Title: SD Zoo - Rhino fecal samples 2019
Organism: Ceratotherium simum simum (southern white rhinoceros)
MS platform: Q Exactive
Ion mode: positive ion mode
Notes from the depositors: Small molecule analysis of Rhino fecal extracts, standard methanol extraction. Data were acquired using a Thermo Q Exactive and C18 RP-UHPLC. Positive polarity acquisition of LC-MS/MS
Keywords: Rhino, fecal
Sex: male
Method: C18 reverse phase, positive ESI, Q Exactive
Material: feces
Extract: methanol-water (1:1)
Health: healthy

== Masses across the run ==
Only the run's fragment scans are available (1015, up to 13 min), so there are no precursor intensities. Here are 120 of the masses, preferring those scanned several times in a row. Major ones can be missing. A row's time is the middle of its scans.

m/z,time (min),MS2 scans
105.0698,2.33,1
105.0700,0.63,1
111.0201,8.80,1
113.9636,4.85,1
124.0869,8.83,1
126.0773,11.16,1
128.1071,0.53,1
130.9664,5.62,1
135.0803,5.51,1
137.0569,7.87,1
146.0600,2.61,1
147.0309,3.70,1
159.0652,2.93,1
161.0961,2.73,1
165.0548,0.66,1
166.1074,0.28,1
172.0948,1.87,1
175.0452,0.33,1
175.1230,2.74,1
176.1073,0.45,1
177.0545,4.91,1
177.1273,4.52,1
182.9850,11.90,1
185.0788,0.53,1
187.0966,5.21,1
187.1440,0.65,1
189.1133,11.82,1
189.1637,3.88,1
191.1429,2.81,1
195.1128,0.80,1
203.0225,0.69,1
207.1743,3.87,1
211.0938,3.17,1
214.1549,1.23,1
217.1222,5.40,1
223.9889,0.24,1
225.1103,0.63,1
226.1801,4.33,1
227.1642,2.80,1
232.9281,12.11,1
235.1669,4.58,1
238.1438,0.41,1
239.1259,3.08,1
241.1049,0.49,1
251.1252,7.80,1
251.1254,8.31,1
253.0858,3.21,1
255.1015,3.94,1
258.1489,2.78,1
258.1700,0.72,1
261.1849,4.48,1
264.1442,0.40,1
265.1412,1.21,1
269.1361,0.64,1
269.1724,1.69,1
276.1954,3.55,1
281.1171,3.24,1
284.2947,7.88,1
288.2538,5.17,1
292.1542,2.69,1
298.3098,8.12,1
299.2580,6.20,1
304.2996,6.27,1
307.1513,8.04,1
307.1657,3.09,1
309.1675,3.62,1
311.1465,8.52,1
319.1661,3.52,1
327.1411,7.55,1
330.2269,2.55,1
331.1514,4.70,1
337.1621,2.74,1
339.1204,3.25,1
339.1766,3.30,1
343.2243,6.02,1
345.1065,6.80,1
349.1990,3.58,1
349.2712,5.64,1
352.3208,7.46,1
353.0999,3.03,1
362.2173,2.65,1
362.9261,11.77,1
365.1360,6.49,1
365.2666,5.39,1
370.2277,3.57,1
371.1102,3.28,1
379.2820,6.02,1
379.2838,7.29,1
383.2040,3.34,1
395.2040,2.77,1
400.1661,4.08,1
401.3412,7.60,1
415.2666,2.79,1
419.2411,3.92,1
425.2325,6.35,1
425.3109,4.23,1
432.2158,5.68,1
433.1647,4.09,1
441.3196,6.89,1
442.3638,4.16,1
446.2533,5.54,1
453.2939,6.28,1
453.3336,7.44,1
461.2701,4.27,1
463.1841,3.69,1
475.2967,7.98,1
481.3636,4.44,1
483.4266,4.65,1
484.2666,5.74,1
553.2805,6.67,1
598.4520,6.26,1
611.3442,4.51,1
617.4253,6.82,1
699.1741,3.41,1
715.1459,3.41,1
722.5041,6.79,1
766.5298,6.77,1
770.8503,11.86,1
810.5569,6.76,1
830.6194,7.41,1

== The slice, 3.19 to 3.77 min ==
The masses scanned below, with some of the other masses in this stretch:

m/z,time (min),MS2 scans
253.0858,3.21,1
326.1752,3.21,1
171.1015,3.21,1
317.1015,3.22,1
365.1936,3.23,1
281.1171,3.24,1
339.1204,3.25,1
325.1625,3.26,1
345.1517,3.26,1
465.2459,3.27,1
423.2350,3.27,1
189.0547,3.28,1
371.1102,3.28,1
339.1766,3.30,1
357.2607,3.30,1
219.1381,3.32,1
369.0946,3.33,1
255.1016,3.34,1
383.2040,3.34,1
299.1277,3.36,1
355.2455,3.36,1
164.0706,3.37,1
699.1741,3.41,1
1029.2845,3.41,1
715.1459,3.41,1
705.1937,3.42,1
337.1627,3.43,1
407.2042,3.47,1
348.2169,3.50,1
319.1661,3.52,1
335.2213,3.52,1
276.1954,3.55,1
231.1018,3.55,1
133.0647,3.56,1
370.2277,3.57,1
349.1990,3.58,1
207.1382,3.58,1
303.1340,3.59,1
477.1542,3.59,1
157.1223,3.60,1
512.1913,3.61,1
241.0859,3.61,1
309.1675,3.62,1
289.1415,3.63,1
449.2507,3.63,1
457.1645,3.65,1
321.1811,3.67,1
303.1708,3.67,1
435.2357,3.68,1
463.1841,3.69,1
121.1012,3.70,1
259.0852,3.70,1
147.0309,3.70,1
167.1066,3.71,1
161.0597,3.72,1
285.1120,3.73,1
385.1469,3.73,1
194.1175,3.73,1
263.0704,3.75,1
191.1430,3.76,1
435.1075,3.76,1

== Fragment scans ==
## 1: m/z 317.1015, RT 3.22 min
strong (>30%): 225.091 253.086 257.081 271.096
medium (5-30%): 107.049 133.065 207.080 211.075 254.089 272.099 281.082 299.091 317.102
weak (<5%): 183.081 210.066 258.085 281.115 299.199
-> Ion C17H17O6+, likely [M+H]+ of C17H16O6; structure open.
Ranked candidates for C17H16O6 [M+H]+:
- 10% O=C(O)Cc1cc(Cc2ccc(O)c(CC(=O)O)c2)ccc1O
- 6% CC1(C)OC(CC(=O)O)CC2=C1C(=O)c1c(O)cccc1C2=O
- 84% not listed
Peaks:
- 317.102: precursor
- 299.091: C17H15O5+ (H2O lost)
- 281.082: C17H13O4+ (2 H2O lost)
- 271.096: C16H15O4+ (CH2O2 lost)
- 257.081: C15H13O4+ (C2H4O2 lost)
- 253.086: C16H13O3+ (CH2O2 + H2O lost)
- 225.091: C15H13O2+ (C2H4O4 lost)
- 211.075: C14H11O2+ (C3H6O4 lost)
- 207.080: C15H11O+ (C2H6O5 lost)
- 133.065: C9H9O+ (C8H8O5 lost)
- 107.049: C7H7O+

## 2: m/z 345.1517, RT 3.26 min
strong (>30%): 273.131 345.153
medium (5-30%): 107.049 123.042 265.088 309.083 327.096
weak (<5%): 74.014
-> Tentative composition C14H26NaO8+.
Peaks:
- 345.153: precursor
- 273.131: C11H22NaO6+ (C3H4O2 lost)
- 123.042: C5H8NaO2+
- 107.049: C7H7O+

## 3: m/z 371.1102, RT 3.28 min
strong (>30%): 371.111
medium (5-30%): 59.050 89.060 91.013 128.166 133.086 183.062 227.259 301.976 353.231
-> Tentative composition C18H20NaO7+.
Peaks:
- 371.111: precursor
- 183.062: C7H12NaO4+ (C11H8O3 lost)
- 133.086: C6H13O3+
- 89.060: C4H9O2+
- 59.050: C3H7O+

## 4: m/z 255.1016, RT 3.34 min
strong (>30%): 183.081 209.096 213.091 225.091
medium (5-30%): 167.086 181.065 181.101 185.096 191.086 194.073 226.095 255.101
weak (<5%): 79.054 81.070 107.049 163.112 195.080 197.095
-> Ion C16H15O3+, likely [M+H]+ of C16H14O3; structure open.
Peaks:
- 255.101: precursor
- 225.091: C15H13O2+ (CH2O lost)
- 213.091: C14H13O2+ (C2H2O lost)
- 209.096: C15H13O+ (CH2O2 lost)
- 197.095: C14H13O+ (C2H2O2 lost)
- 195.080: C14H11O+ (C2H4O2 lost)
- 191.086: C15H11+ (CH2O2 + H2O lost)
- 185.096: C13H13O+ (C3H2O2 lost)
- 183.081: C13H11O+ (C3H4O2 lost)
- 181.101: C14H13+ (C2H2O3 lost)
- 181.065: C13H9O+ (C3H6O2 lost)
- 167.086: C13H11+ (C3H4O3 lost)

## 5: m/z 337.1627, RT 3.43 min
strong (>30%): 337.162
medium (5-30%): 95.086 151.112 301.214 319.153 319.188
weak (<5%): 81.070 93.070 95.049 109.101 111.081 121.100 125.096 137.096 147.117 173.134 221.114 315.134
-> Mass differences fit H2O to 319.153. By mass alone: 147.117 C11H15+, 137.096 C9H13O+, 125.096 C8H13O+, 111.081 C7H11O+, 109.101 C8H13+, 95.086 C7H11+, 95.049 C6H7O+, 93.070 C7H9+, 81.070 C6H9+.

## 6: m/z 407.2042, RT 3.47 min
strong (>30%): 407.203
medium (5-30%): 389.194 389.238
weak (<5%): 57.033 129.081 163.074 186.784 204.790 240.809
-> Tentative composition C20H32NaO7+. A better scan would help confirm this.

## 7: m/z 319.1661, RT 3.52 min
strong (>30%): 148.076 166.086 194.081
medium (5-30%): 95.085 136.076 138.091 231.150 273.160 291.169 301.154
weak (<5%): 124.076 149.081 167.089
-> Ion C17H23N2O4+, likely [M+H]+ of C17H22N2O4; structure open.
Peaks:
- 273.160: C16H21N2O2+ (CH2O2 lost)
- 231.150: C14H19N2O+ (C3H4O3 lost)
- 194.081: C10H12NO3+ (C7H11NO lost)
- 166.086: C9H12NO2+ (C8H11NO2 lost)
- 148.076: C9H10NO+ (C8H13NO3 lost)
- 138.091: C8H12NO+ (C9H11NO3 lost)
- 136.076: C8H10NO+ (C9H13NO3 lost)
- 124.076: C7H10NO+ (C10H13NO3 lost)
- 95.085: C7H11+

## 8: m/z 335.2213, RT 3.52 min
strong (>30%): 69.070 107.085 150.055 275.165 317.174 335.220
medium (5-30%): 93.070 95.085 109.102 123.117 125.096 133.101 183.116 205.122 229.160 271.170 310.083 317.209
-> Ion formula C20H31O4+; adduct and structure open.
Ranked candidates for C20H30O4 [M+H]+:
- 16% 9,13-Epidioxy-8(14)-abieten-18-oic acid, CC(C)C12C=C3CCC4C(C)(C(=O)O)CCCC4(C)C3(CC1)OO2
- 9% CC1(C(=O)O)CCCC2(C)C3CCC4CC3(CCC12)CC4C(=O)O
- 6% CC(C)C1(O)C=C2C(=O)CC3C(C)(C(=O)O)CCCC3(C)C2CC1
- 5% CC(C)C1=CC23CCC4C(C)(C(=O)O)CCCC4(C)C2CC1OO3
- 64% not listed
Peaks:
- 335.220: precursor
- 275.165: C17H23O3+ (C3H8O lost)
- 271.170: C18H23O2+
- 205.122: C13H17O2+ (C7H14O2 lost)
- 183.116: C14H15+
- 133.101: C10H13+
- 125.096: C8H13O+
- 123.117: C9H15+
- 109.102: C8H13+
- 107.085: C8H11+
- 95.085: C7H11+
- 93.070: C7H9+
- 69.070: C5H9+

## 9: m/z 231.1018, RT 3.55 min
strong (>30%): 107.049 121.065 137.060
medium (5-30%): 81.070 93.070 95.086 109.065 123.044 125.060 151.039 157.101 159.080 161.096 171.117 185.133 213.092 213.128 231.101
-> Ion formula C14H15O3+; adduct and structure open. Likely class: Stilbenes.
Peaks:
- 231.101: precursor
- 161.096: C11H13O+ (C3H2O2 lost)
- 159.080: C11H11O+ (C3H4O2 lost)
- 157.101: C12H13+ (C2H2O3 lost)
- 151.039: C8H7O3+ (C6H8 lost)
- 137.060: C8H9O2+ (C6H6O lost)
- 125.060: C7H9O2+ (C7H6O lost)
- 123.044: C7H7O2+ (C7H8O lost)
- 121.065: C8H9O+ (C6H6O2 lost)
- 109.065: C7H9O+ (C7H6O2 lost)
- 107.049: C7H7O+ (C7H8O2 lost)
- 95.086: C7H11+ (C7H4O3 lost)
- 93.070: C7H9+ (C7H6O3 lost)
- 81.070: C6H9+ (C8H6O3 lost)

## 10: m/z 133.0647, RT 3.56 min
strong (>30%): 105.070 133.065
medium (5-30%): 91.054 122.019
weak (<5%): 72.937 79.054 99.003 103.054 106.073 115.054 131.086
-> Ion formula C9H9O+; adduct and structure open.
Peaks:
- 133.065: precursor
- 105.070: C8H9+ (CO lost)
- 91.054: C7H7+ (C2H2O lost)
- 79.054: C6H7+ (C3H2O lost)

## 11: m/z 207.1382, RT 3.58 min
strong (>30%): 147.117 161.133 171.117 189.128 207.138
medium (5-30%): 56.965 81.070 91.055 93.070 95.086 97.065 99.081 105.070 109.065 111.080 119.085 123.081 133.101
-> Ion formula C13H19O2+; adduct and structure open.
Peaks:
- 207.138: precursor
- 189.128: C13H17O+ (H2O lost)
- 171.117: C13H15+ (2 H2O lost)
- 161.133: C12H17+ (CH2O2 lost)
- 147.117: C11H15+ (C2H4O2 lost)
- 133.101: C10H13+ (C3H6O2 lost)
- 123.081: C8H11O+ (C5H8O lost)
- 119.085: C9H11+ (C4H8O2 lost)
- 111.080: C7H11O+ (C6H8O lost)
- 109.065: C7H9O+ (C6H10O lost)
- 105.070: C8H9+ (C5H10O2 lost)
- 99.081: C6H11O+ (C7H8O lost)
- 97.065: C6H9O+ (C7H10O lost)
- 95.086: C7H11+ (C6H8O2 lost)
- 93.070: C7H9+ (C6H10O2 lost)
- 91.055: C7H7+ (C6H12O2 lost)
- 81.070: C6H9+ (C7H10O2 lost)

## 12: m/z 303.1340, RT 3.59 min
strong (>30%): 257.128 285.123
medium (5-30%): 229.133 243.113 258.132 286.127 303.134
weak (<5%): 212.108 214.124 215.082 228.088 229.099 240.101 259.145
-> Ion C16H19N2O4+, likely [M+H]+ of C16H18N2O4; structure open.
Ranked candidates for C16H18N2O4 [M+H]+:
- 38% C=CC1=C(C)C(=CC2=C(C)C(CCC(=O)O)C(=O)N2)NC1=O
- 35% C=CC1=C(C)C(=O)NC1=CC1=C(C)C(CCC(=O)O)C(=O)N1
- 27% not listed
Peaks:
- 303.134: precursor
- 285.123: C16H17N2O3+ (H2O lost)
- 257.128: C15H17N2O2+ (CH2O2 lost)
- 243.113: C14H15N2O2+ (C2H4O2 lost)
- 229.133: C14H17N2O+ (C2H2O3 lost)
- 215.082: C12H11N2O2+ (C4H8O2 lost)
- 212.108: C14H14NO+ (C2H5NO3 lost)

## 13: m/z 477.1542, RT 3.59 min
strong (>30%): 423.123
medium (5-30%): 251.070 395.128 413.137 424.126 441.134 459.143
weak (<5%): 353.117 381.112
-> Ion formula C27H25O8+; adduct and structure open.
Peaks:
- 459.143: C27H23O7+ (H2O lost)
- 441.134: C27H21O6+ (2 H2O lost)
- 423.123: C27H19O5+ (3 H2O lost)
- 413.137: C26H21O5+ (CH2O2 + H2O lost)
- 395.128: C26H19O4+
- 381.112: C25H17O4+
- 251.070: C16H11O3+

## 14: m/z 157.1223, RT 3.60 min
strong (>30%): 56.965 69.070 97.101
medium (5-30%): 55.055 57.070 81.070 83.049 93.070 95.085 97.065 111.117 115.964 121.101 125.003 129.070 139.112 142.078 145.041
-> Ion C9H17O2+, likely [M+H]+ of C9H16O2; structure open.
Peaks:
- 139.112: C9H15O+ (H2O lost)
- 121.101: C9H13+ (2 H2O lost)
- 111.117: C8H15+ (CH2O2 lost)
- 97.101: C7H13+ (C2H4O2 lost)
- 97.065: C6H9O+ (C3H8O lost)
- 95.085: C7H11+ (C2H6O2 lost)
- 93.070: C7H9+
- 83.049: C5H7O+ (C4H10O lost)
- 81.070: C6H9+ (C3H8O2 lost)
- 69.070: C5H9+ (C4H8O2 lost)
- 57.070: C4H9+ (C5H8O2 lost)
- 55.055: C4H7+ (C5H10O2 lost)

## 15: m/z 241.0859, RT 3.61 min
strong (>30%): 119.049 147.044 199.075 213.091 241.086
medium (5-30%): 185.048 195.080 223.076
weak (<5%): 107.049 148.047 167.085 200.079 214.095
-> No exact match. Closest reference: a known compound, O=C1CCc2ccc(O)cc2O1 ([M+H]+ 165.0546), shifted by +76.0313 (+C6H4). Likely C15H12O3, observed as [M+H]+. The formula is firmer than the structure.
Peaks:
- 241.086: precursor
- 223.076: C15H11O2+ (H2O lost)
- 213.091: C14H13O2+ (CO lost)
- 199.075: C13H11O2+ (C2H2O lost)
- 195.080: C14H11O+ (CH2O2 lost)
- 147.044: C9H7O2+ (C6H6O lost)
- 119.049: C8H7O+ (C7H6O2 lost)

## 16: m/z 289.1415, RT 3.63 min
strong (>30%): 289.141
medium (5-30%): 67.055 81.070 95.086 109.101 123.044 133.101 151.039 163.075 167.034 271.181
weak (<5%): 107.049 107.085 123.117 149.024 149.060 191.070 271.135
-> Ion formula C15H22NaO4+; adduct and structure open. This ion alone may not settle the call.
Peaks:
- 289.141: precursor
- 191.070: C11H11O3+
- 167.034: C8H7O4+ (C7H15Na lost)
- 163.075: C10H11O2+ (C5H11NaO2 lost)
- 151.039: C8H7O3+ (C7H15NaO lost)
- 149.060: C9H9O2+ (C6H13NaO2 lost)
- 149.024: C8H5O3+
- 133.101: C10H13+ (C5H9NaO4 lost)
- 123.117: C9H15+ (C6H7NaO4 lost)
- 123.044: C7H7O2+ (C8H15NaO2 lost)
- 109.101: C8H13+ (C7H9NaO4 lost)
- 107.085: C8H11+ (C7H11NaO4 lost)
- 107.049: C7H7O+ (C8H15NaO3 lost)
- 95.086: C7H11+ (C8H11NaO4 lost)
- 81.070: C6H9+
- 67.055: C5H7+

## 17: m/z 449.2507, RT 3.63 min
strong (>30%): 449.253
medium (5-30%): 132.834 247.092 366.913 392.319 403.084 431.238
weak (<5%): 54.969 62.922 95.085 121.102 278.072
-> Tentative composition C23H38NaO7+. This ion alone may not settle the call.

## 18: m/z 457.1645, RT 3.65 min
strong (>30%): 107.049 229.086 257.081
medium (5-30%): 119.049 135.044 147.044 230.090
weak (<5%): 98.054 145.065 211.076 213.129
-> Ion formula C28H25O6+; adduct and structure open.
Peaks:
- 257.081: C15H13O4+
- 229.086: C14H13O3+
- 211.076: C14H11O2+
- 147.044: C9H7O2+
- 145.065: C10H9O+
- 135.044: C8H7O2+
- 119.049: C8H7O+
- 107.049: C7H7O+

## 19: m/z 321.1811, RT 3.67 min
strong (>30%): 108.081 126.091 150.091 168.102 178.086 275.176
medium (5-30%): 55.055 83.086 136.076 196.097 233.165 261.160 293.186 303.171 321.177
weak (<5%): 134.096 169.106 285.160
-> Ion C17H25N2O4+, likely [M+H]+ of C17H24N2O4; structure open.
Peaks:
- 303.171: C17H23N2O3+ (H2O lost)
- 293.186: C16H25N2O3+ (CO lost)
- 275.176: C16H23N2O2+ (CH2O2 lost)
- 261.160: C15H21N2O2+ (C2H4O2 lost)
- 233.165: C14H21N2O+ (C3H4O3 lost)
- 196.097: C10H14NO3+ (C7H11NO lost)
- 178.086: C10H12NO2+ (C7H13NO2 lost)
- 168.102: C9H14NO2+ (C8H11NO2 lost)
- 150.091: C9H12NO+ (C8H13NO3 lost)
- 136.076: C8H10NO+ (C9H15NO3 lost)
- 126.091: C7H12NO+ (C10H13NO3 lost)
- 108.081: C7H10N+
- 83.086: C6H11+
- 55.055: C4H7+

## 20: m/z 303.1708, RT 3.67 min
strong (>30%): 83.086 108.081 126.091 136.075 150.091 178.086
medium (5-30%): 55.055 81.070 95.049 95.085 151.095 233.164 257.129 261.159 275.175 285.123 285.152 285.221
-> Appears at about the same time as scan 19, and together they fit one molecule, C17H24N2O4, as [M+H]+ there and [M+H-H2O]+ here. So this ion is probably C17H23N2O3+.
Peaks:
- 275.175: C16H23N2O2+ (CO lost)
- 261.159: C15H21N2O2+ (C2H2O lost)
- 257.129: C15H17N2O2+ (C2H6O lost)
- 233.164: C14H21N2O+ (C3H2O2 lost)
- 178.086: C10H12NO2+ (C7H11NO lost)
- 150.091: C9H12NO+ (C8H11NO2 lost)
- 136.075: C8H10NO+ (C9H13NO2 lost)
- 126.091: C7H12NO+ (C10H11NO2 lost)
- 108.081: C7H10N+ (C10H13NO3 lost)
- 95.085: C7H11+
- 95.049: C6H7O+
- 83.086: C6H11+
- 81.070: C6H9+
- 55.055: C4H7+

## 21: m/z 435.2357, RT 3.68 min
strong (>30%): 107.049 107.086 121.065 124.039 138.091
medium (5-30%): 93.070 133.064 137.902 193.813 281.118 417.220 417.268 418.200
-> By mass alone: 138.091 C8H12NO+, 124.039 C6H6NO2+, 121.065 C8H9O+, 107.086 C8H11+, 107.049 C7H7O+, 93.070 C7H9+.

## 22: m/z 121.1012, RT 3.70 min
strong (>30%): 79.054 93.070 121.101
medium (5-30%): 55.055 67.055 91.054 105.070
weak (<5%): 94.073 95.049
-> Ion formula C9H13+; adduct and structure open.
Peaks:
- 121.101: precursor
- 105.070: C8H9+ (CH4 lost)
- 93.070: C7H9+ (C2H4 lost)
- 91.054: C7H7+ (C2H6 lost)
- 79.054: C6H7+ (C3H6 lost)
- 67.055: C5H7+ (C4H6 lost)
- 55.055: C4H7+ (C5H6 lost)

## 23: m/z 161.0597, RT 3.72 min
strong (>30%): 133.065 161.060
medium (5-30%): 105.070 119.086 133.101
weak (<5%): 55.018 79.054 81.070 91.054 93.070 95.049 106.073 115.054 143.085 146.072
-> Ion formula C10H9O2+; adduct and structure open.
Peaks:
- 161.060: precursor
- 133.065: C9H9O+ (CO lost)
- 115.054: C9H7+ (CH2O2 lost)
- 105.070: C8H9+ (C2O2 lost)
- 91.054: C7H7+ (C3H2O2 lost)
- 79.054: C6H7+ (C4H2O2 lost)

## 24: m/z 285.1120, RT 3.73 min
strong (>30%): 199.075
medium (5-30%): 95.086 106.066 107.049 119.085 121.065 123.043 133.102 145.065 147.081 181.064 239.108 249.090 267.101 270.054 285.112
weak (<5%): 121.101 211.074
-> Ion C17H17O4+, likely [M+H]+ of C17H16O4; structure open.
Peaks:
- 285.112: precursor
- 249.090: C17H13O2+ (2 H2O lost)
- 239.108: C16H15O2+ (CH2O2 lost)
- 199.075: C13H11O2+ (C4H6O2 lost)
- 181.064: C13H9O+ (C4H8O3 lost)
- 147.081: C10H11O+ (C7H6O3 lost)
- 145.065: C10H9O+ (C7H8O3 lost)
- 133.102: C10H13+ (C7H4O4 lost)
- 123.043: C7H7O2+ (C10H10O2 lost)
- 121.101: C9H13+ (C8H4O4 lost)
- 121.065: C8H9O+ (C9H8O3 lost)
- 119.085: C9H11+ (C8H6O4 lost)
- 107.049: C7H7O+ (C10H10O3 lost)
- 95.086: C7H11+ (C10H6O4 lost)

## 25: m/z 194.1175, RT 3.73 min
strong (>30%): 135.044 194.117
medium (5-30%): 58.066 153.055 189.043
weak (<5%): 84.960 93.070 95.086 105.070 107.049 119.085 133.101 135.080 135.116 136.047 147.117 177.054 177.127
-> Ion formula C11H16NO2+; adduct and structure open.
Peaks:
- 194.117: precursor
- 135.116: C10H15+ (CHNO2 lost)
- 135.080: C9H11O+ (C2H5NO lost)
- 135.044: C8H7O2+ (C3H9N lost)
- 133.101: C10H13+ (CH3NO2 lost)
- 119.085: C9H11+ (C2H5NO2 lost)
- 107.049: C7H7O+ (C4H9NO lost)
- 105.070: C8H9+ (C3H7NO2 lost)
- 95.086: C7H11+ (C4H5NO2 lost)
- 93.070: C7H9+ (C4H7NO2 lost)
- 58.066: C3H8N+ (C8H8O2 lost)

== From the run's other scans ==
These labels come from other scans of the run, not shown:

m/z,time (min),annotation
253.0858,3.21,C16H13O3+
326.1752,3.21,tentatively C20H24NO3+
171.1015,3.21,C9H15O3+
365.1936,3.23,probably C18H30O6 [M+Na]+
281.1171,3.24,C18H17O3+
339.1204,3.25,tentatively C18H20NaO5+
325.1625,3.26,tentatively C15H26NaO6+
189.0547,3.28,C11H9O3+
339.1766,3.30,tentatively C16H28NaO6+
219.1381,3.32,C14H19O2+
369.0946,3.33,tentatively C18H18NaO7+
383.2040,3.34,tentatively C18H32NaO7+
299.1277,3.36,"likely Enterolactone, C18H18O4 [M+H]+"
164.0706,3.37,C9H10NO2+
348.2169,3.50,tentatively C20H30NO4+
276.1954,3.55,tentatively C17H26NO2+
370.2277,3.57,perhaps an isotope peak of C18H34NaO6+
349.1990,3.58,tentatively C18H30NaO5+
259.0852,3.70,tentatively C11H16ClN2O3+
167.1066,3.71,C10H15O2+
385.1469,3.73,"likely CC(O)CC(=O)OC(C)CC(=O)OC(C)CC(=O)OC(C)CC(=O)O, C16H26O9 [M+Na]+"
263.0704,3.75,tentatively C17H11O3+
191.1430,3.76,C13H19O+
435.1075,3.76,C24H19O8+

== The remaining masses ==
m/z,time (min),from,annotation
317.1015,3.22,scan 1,probably C17H16O6 [M+H]+
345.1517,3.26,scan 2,tentatively C14H26NaO8+
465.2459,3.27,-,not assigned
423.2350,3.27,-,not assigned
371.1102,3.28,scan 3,tentatively C18H20NaO7+
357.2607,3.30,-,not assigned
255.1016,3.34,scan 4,probably C16H14O3 [M+H]+
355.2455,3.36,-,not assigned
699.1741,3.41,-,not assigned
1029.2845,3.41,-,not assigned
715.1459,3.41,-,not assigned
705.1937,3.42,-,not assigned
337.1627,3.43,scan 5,not assigned
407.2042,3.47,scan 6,tentatively C20H32NaO7+
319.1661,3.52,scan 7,probably C17H22N2O4 [M+H]+
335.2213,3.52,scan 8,C20H31O4+
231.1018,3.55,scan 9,C14H15O3+
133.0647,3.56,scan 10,C9H9O+
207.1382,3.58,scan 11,C13H19O2+
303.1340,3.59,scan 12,probably C16H18N2O4 [M+H]+
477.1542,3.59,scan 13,C27H25O8+
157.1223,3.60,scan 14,probably C9H16O2 [M+H]+
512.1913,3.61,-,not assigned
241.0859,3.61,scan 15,probably C15H12O3 [M+H]+
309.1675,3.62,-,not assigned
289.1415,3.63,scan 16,probably C15H22NaO4+
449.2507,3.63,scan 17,tentatively C23H38NaO7+
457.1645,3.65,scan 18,C28H25O6+
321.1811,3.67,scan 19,probably C17H24N2O4 [M+H]+
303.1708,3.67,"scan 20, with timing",probably [M+H-H2O]+ of the molecule that gives 321.1811 (C17H24N2O4)
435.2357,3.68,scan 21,not assigned
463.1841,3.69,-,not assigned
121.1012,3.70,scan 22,C9H13+
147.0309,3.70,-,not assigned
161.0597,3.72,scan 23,C10H9O2+
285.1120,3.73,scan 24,probably C17H16O4 [M+H]+
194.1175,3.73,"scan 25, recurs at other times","C11H16NO2+ (perhaps background, or a peak's tail)"

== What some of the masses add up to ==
- At 3.67 min, 2 masses probably come from one molecule, C17H24N2O4: 321.1811 [M+H]+ and 303.1708 [M+H-H2O]+.